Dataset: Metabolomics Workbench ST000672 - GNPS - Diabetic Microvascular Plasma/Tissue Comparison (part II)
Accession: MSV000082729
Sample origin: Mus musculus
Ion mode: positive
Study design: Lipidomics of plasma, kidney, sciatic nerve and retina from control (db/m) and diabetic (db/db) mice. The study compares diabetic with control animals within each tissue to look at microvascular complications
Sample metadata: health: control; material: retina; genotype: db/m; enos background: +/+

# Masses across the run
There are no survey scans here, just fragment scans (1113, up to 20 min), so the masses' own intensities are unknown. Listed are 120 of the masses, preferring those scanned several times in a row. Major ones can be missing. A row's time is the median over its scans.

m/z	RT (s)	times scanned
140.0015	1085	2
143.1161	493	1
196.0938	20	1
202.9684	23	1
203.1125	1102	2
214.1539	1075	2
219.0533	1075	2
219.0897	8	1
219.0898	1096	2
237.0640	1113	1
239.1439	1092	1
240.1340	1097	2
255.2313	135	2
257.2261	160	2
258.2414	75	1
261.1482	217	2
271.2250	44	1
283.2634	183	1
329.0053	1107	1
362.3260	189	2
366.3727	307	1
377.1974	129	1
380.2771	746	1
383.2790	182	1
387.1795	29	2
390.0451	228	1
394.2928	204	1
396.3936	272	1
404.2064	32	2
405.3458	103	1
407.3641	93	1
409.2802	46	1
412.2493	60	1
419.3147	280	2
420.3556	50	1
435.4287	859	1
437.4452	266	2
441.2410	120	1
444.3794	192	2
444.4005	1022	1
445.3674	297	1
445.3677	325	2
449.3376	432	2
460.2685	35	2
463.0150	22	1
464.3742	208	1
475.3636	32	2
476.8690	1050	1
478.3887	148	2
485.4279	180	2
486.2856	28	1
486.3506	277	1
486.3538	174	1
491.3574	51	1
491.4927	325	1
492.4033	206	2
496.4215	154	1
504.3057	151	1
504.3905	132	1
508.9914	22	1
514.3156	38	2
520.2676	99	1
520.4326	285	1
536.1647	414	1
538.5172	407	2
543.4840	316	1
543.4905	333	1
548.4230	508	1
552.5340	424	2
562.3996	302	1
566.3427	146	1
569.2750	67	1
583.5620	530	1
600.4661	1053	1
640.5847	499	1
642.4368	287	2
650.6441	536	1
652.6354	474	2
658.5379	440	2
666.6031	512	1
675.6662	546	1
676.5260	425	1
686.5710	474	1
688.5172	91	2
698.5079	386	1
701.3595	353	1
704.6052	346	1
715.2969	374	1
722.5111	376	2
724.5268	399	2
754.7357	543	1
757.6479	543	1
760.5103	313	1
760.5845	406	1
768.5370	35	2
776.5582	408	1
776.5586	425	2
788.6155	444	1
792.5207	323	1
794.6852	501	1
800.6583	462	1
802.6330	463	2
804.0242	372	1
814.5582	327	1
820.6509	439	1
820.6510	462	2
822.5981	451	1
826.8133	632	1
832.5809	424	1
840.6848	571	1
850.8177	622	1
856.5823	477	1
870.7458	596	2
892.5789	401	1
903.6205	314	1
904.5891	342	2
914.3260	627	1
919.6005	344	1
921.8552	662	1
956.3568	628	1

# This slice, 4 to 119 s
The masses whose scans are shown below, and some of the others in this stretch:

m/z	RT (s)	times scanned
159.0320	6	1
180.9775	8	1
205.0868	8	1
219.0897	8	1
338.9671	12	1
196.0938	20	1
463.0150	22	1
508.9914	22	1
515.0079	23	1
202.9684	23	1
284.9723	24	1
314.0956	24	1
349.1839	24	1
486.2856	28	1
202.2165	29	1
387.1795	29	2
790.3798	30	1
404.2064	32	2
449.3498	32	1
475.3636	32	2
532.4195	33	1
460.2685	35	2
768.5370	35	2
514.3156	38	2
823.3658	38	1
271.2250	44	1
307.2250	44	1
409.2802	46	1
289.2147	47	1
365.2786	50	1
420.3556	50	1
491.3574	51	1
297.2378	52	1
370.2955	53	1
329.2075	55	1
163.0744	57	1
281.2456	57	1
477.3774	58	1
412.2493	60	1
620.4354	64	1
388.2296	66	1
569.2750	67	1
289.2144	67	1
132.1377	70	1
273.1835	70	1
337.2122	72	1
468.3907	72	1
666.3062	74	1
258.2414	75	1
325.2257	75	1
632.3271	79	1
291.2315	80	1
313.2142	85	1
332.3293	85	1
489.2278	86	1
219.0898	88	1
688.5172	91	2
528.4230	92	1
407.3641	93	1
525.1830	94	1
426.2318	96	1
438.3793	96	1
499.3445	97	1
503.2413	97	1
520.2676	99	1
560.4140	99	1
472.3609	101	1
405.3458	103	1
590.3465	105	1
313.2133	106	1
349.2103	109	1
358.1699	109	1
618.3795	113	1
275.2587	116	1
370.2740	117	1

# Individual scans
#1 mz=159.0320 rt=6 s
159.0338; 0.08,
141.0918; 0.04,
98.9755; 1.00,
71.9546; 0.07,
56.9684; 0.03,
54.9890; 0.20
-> Reads as inorganic or metal-containing ion.

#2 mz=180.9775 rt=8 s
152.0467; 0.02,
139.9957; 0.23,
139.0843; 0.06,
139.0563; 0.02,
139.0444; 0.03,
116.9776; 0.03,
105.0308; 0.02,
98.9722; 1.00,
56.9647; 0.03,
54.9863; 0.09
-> Reads as inorganic or metal-containing ion.

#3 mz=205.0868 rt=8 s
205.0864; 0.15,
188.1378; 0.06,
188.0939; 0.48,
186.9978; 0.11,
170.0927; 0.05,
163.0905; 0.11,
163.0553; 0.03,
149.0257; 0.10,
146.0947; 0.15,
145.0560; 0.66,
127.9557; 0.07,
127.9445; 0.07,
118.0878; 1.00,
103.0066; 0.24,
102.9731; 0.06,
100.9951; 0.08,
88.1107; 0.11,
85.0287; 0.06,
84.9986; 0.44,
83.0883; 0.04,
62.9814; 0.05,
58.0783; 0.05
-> Tentative composition C12H13O3+. This spectrum alone may not be enough to confirm it. Much of the strong signal is not assigned to this ion.

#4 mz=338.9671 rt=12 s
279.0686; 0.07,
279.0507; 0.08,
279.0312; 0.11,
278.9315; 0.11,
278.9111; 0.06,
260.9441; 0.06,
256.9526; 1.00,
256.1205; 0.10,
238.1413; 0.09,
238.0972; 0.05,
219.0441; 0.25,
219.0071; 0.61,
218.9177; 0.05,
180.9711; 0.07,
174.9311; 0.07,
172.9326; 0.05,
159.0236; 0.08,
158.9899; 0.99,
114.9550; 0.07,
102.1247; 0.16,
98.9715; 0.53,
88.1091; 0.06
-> Reads as inorganic or metal-containing ion.

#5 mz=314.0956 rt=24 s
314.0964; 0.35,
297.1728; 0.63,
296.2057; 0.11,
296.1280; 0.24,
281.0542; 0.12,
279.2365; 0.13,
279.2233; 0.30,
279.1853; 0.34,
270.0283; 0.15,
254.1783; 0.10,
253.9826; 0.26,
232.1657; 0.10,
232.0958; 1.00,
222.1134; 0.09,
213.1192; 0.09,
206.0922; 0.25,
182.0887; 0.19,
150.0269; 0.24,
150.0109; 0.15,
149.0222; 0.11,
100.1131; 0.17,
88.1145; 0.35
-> Low-mass fragments fit 100.1131 C6H14N+.

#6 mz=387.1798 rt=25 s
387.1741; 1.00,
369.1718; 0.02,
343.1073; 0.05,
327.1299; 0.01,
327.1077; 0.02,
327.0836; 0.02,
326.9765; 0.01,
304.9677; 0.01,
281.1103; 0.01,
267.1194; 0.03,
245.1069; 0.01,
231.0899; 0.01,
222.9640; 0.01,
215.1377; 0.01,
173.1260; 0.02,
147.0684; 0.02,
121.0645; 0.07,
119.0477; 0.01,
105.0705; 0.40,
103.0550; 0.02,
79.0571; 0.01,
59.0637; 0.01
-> Low-mass fragments fit 105.0705 C8H9+.

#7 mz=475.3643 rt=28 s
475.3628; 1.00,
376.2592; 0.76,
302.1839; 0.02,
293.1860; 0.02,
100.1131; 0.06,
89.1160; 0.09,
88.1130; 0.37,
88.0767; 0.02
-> Low-mass fragments fit 100.1131 C6H14N+, 88.1130 C5H14N+. Tentative formulas, best first: C27H47N4O3+ 0.47.

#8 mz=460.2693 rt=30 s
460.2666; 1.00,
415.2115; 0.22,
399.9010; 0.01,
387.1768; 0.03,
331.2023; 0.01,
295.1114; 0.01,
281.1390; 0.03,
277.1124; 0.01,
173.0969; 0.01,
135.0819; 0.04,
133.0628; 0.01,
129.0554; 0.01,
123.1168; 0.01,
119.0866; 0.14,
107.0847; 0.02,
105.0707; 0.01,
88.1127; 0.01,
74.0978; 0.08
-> Neutral losses: C2H7N to 415.2115. Low-mass fragments fit 123.1168 C9H15+, 119.0866 C9H11+.

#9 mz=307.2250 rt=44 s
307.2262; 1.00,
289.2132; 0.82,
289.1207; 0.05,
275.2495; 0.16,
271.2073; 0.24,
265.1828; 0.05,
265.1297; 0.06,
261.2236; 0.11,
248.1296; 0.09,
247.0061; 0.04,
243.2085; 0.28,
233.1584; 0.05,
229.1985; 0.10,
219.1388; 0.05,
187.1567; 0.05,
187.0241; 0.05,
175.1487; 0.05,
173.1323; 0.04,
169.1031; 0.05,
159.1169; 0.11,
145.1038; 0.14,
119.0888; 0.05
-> Tentative composition C19H31O3+.

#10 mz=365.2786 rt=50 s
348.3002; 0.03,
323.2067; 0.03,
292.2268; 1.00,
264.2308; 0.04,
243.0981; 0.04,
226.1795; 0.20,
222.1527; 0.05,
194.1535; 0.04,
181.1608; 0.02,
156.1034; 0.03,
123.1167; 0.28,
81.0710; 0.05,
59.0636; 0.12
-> Tentative composition C21H37N2O3+.
Annotated peaks:
  292.2268 C18H30NO2+ loss of C3H7NO
  226.1795 C13H24NO2+
  123.1167 C9H15+

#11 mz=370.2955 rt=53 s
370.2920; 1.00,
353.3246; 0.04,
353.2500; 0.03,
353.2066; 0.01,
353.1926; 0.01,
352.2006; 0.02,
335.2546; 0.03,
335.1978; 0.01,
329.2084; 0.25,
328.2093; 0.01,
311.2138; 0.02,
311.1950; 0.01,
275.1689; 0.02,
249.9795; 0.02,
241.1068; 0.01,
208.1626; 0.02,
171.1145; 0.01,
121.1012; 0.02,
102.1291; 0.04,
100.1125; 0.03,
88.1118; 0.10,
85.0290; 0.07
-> Low-mass fragments fit 121.1012 C9H13+, 100.1125 C6H14N+, 88.1118 C5H14N+, 85.0290 C4H5O2+.

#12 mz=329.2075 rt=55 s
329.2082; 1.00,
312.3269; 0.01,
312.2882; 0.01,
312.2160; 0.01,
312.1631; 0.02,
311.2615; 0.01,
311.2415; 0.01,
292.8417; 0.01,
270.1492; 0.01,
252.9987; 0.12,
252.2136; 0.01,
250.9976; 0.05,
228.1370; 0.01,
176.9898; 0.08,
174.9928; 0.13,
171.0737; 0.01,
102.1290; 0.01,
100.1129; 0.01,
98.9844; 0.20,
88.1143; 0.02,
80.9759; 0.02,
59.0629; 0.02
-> The ion is C19H30NaO3+. This ion alone may not settle the call.

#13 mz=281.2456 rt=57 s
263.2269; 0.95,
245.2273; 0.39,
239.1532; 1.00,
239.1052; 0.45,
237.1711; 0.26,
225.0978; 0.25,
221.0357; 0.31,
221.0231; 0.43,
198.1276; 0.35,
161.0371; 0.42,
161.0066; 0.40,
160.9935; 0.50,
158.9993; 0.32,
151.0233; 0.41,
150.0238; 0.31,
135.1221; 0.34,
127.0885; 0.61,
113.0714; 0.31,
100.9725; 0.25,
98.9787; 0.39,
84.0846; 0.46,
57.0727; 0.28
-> Tentative composition C18H33O2+. A better scan would help confirm this.

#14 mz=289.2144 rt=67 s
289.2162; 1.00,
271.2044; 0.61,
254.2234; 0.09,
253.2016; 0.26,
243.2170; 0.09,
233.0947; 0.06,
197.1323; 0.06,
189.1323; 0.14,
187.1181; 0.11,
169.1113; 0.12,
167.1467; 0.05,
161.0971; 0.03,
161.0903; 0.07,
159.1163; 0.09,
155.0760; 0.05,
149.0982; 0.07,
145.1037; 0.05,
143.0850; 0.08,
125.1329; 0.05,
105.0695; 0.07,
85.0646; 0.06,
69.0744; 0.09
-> Tentative composition C19H29O2+. A better scan would help confirm this.

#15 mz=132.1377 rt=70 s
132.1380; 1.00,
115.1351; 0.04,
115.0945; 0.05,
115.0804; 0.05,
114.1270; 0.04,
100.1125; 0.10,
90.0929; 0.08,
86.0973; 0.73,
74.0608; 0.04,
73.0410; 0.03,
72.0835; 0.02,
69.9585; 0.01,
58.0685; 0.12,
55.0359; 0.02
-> Ion C7H18NO+, likely [M+H]+ of C7H17NO; structure open. Class: Organonitrogen compounds. A better scan would help confirm this.
Annotated peaks:
  132.1380 C7H18NO+ (precursor)
  114.1270 C7H16N+ loss of H2O
  100.1125 C6H14N+ loss of CH4O
  86.0973 C5H12N+ loss of C2H6O
  74.0608 C3H8NO+ loss of C4H10

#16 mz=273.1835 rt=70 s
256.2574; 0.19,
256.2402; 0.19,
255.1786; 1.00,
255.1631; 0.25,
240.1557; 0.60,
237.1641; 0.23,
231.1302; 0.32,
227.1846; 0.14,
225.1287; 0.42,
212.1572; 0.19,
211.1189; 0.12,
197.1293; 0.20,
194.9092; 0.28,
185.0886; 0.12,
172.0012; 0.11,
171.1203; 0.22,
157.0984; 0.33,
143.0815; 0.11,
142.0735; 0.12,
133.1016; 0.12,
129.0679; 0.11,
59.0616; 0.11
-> Neutral losses: 2 H2O to 237.1641. Low-mass fragments fit 133.1016 C10H13+.

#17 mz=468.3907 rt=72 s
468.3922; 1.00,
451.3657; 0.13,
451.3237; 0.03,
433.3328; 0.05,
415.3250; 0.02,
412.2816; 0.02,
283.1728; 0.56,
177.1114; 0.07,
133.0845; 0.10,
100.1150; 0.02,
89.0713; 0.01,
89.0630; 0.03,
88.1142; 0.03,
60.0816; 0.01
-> Tentative composition C24H54NO7+. A better scan would help confirm this.

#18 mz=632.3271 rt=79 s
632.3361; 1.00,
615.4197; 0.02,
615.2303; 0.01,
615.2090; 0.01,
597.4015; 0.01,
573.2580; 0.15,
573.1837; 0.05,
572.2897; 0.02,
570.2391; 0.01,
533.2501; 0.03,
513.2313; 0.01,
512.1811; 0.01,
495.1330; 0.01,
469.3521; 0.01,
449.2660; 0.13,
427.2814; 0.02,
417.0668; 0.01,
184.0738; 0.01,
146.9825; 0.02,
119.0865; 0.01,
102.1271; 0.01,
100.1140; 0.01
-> Neutral losses: C3H9N to 573.2580. Low-mass fragments fit 119.0865 C9H11+, 102.1271 C6H16N+.

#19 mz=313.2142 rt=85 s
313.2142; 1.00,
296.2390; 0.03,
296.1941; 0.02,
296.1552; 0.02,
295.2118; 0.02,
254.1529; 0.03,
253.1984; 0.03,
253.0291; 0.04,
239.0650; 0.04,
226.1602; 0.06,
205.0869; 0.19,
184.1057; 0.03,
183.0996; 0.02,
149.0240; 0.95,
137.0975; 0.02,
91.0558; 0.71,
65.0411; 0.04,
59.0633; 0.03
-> Tentative composition C19H30NaO2+. This ion alone may not settle the call. Much of the strong signal is not assigned to this ion.

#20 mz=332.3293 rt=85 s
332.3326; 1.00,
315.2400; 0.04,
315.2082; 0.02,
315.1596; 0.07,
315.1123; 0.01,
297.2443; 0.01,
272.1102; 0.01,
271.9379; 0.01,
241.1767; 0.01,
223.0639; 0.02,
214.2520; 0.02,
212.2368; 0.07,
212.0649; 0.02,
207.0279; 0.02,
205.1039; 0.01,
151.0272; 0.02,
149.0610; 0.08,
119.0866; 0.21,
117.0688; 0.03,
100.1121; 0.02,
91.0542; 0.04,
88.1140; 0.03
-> [M]+ of C23H42N; a weak lead is dodecyl-[(4-ethylphenyl)methyl]-dimethylazanium, CCCCCCCCCCCC[N+](C)(C)Cc1ccc(CC)cc1 or something close to it. A better scan would help confirm this.
Annotated peaks:
  332.3326 C23H42N+ (precursor)
  212.2368 C14H30N+
  119.0866 C9H11+
  100.1121 C6H14N+
  91.0542 C7H7+

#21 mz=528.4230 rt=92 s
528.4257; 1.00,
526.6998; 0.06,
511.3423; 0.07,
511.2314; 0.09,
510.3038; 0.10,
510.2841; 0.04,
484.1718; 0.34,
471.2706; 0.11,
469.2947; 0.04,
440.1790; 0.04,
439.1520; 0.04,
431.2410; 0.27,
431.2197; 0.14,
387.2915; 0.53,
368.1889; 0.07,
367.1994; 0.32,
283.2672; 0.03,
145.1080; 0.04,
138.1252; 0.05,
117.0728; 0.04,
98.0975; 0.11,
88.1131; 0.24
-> Low-mass fragments fit 145.1080 C5H13N4O+, 98.0975 C6H12N+, 88.1131 C5H14N+.

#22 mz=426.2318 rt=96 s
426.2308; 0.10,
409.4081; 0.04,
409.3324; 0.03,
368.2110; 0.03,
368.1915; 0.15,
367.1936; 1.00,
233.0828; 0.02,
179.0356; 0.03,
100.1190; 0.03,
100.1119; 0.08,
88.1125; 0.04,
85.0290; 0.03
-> Low-mass fragments fit 100.1119 C6H14N+.

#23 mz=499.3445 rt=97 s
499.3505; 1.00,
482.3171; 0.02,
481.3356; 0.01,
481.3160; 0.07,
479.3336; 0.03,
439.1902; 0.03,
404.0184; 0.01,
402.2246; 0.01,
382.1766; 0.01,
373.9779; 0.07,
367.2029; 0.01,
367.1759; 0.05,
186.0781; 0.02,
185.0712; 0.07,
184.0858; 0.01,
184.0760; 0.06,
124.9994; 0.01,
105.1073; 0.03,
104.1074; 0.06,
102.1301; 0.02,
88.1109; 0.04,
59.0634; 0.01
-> Neutral losses: H2O to 481.3356. Low-mass fragments fit 104.1074 C5H14NO+. Commonly read as 104.1074 (choline), though other structures fit.

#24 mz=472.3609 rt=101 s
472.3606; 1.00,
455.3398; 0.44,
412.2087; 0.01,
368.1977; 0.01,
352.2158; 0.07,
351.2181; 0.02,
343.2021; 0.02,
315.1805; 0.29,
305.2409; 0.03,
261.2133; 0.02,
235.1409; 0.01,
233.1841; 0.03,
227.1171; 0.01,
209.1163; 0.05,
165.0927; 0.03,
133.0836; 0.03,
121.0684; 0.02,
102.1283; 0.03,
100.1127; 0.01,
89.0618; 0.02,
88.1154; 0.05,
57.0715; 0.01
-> Low-mass fragments fit 102.1283 C6H16N+. Tentative formulas, best first: C26H50NO6+ 0.10.

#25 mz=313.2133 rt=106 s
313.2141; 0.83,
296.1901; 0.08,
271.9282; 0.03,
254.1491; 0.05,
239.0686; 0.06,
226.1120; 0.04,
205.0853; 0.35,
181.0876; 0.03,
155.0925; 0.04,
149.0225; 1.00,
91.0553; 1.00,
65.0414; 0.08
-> The ion is C19H30NaO2+. This ion alone may not settle the call.

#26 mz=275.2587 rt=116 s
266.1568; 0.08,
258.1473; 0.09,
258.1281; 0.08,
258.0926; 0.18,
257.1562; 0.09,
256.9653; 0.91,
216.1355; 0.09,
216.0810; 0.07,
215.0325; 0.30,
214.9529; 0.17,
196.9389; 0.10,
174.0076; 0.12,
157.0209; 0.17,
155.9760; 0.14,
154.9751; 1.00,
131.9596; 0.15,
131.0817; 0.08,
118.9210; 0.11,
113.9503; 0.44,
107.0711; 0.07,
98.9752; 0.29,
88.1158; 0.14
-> Low-mass fragments fit 107.0711 C4H11O3+.

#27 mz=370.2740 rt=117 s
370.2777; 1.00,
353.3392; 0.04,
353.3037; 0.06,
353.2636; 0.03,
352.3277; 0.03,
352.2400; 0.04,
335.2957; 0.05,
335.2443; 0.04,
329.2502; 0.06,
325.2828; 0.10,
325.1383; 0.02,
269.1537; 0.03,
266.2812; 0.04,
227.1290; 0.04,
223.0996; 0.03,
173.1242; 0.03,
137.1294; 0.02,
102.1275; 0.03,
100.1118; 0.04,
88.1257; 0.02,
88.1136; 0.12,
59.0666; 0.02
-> Low-mass fragments fit 102.1275 C6H16N+, 100.1118 C6H14N+.

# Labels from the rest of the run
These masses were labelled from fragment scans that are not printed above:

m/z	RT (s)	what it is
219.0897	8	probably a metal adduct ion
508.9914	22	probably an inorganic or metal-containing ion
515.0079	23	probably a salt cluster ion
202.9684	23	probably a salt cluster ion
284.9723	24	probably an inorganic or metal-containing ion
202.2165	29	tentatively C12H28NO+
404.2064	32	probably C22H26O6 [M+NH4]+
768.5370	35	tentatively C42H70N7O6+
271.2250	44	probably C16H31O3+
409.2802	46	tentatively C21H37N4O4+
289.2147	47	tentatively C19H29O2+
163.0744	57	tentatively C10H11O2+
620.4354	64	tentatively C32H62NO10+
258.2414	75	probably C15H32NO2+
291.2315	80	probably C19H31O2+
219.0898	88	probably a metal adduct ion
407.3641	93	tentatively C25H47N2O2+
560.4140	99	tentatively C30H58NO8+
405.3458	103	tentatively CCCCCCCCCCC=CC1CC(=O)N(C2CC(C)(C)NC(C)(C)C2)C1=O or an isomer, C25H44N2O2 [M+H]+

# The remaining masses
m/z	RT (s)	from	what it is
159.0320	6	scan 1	probably an inorganic or metal-containing ion
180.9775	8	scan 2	probably an inorganic or metal-containing ion
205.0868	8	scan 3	tentatively C12H13O3+ (the spectrum may be mixed)
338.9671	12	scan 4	probably an inorganic or metal-containing ion
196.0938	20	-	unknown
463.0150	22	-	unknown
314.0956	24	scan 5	unknown
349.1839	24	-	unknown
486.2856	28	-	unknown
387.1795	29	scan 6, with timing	probably [M+H]+ of the molecule that gives 404.2064 (C22H26O6)
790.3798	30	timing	probably [2M+NH4]+ of the molecule that gives 404.2064 (C22H26O6)
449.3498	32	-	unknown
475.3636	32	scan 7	unknown
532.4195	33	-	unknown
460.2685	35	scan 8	unknown
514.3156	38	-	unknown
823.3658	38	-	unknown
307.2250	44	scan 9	tentatively C19H31O3+
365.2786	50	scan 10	tentatively C21H37N2O3+
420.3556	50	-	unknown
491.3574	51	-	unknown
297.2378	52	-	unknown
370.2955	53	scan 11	unknown
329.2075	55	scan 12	probably C19H30NaO3+
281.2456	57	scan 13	tentatively C18H33O2+
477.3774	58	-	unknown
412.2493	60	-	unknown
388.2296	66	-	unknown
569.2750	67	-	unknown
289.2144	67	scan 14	tentatively C19H29O2+
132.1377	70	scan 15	probably C7H17NO [M+H]+
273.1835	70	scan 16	unknown
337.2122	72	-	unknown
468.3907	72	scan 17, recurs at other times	tentatively C24H54NO7+ (perhaps background, or a peak's tail)
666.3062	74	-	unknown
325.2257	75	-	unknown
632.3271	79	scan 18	unknown
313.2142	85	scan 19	tentatively C19H30NaO2+ (the spectrum may be mixed)
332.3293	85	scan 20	tentatively dodecyl-[(4-ethylphenyl)methyl]-dimethylazanium or an isomer, C23H42N [M]+, usually a lab contaminant
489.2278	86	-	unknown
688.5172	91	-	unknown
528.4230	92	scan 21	unknown
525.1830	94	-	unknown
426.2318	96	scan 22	unknown
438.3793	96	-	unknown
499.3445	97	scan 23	unknown
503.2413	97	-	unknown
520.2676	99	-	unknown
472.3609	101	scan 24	unknown
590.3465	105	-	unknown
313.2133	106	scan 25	probably C19H30NaO2+
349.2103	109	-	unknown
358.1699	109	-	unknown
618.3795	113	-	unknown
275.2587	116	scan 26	unknown
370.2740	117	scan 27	unknown

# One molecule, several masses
- At 32 s, 3 masses probably come from one molecule, C22H26O6: 404.2064 [M+NH4]+, 387.1795 [M+H]+ and 790.3798 [2M+NH4]+.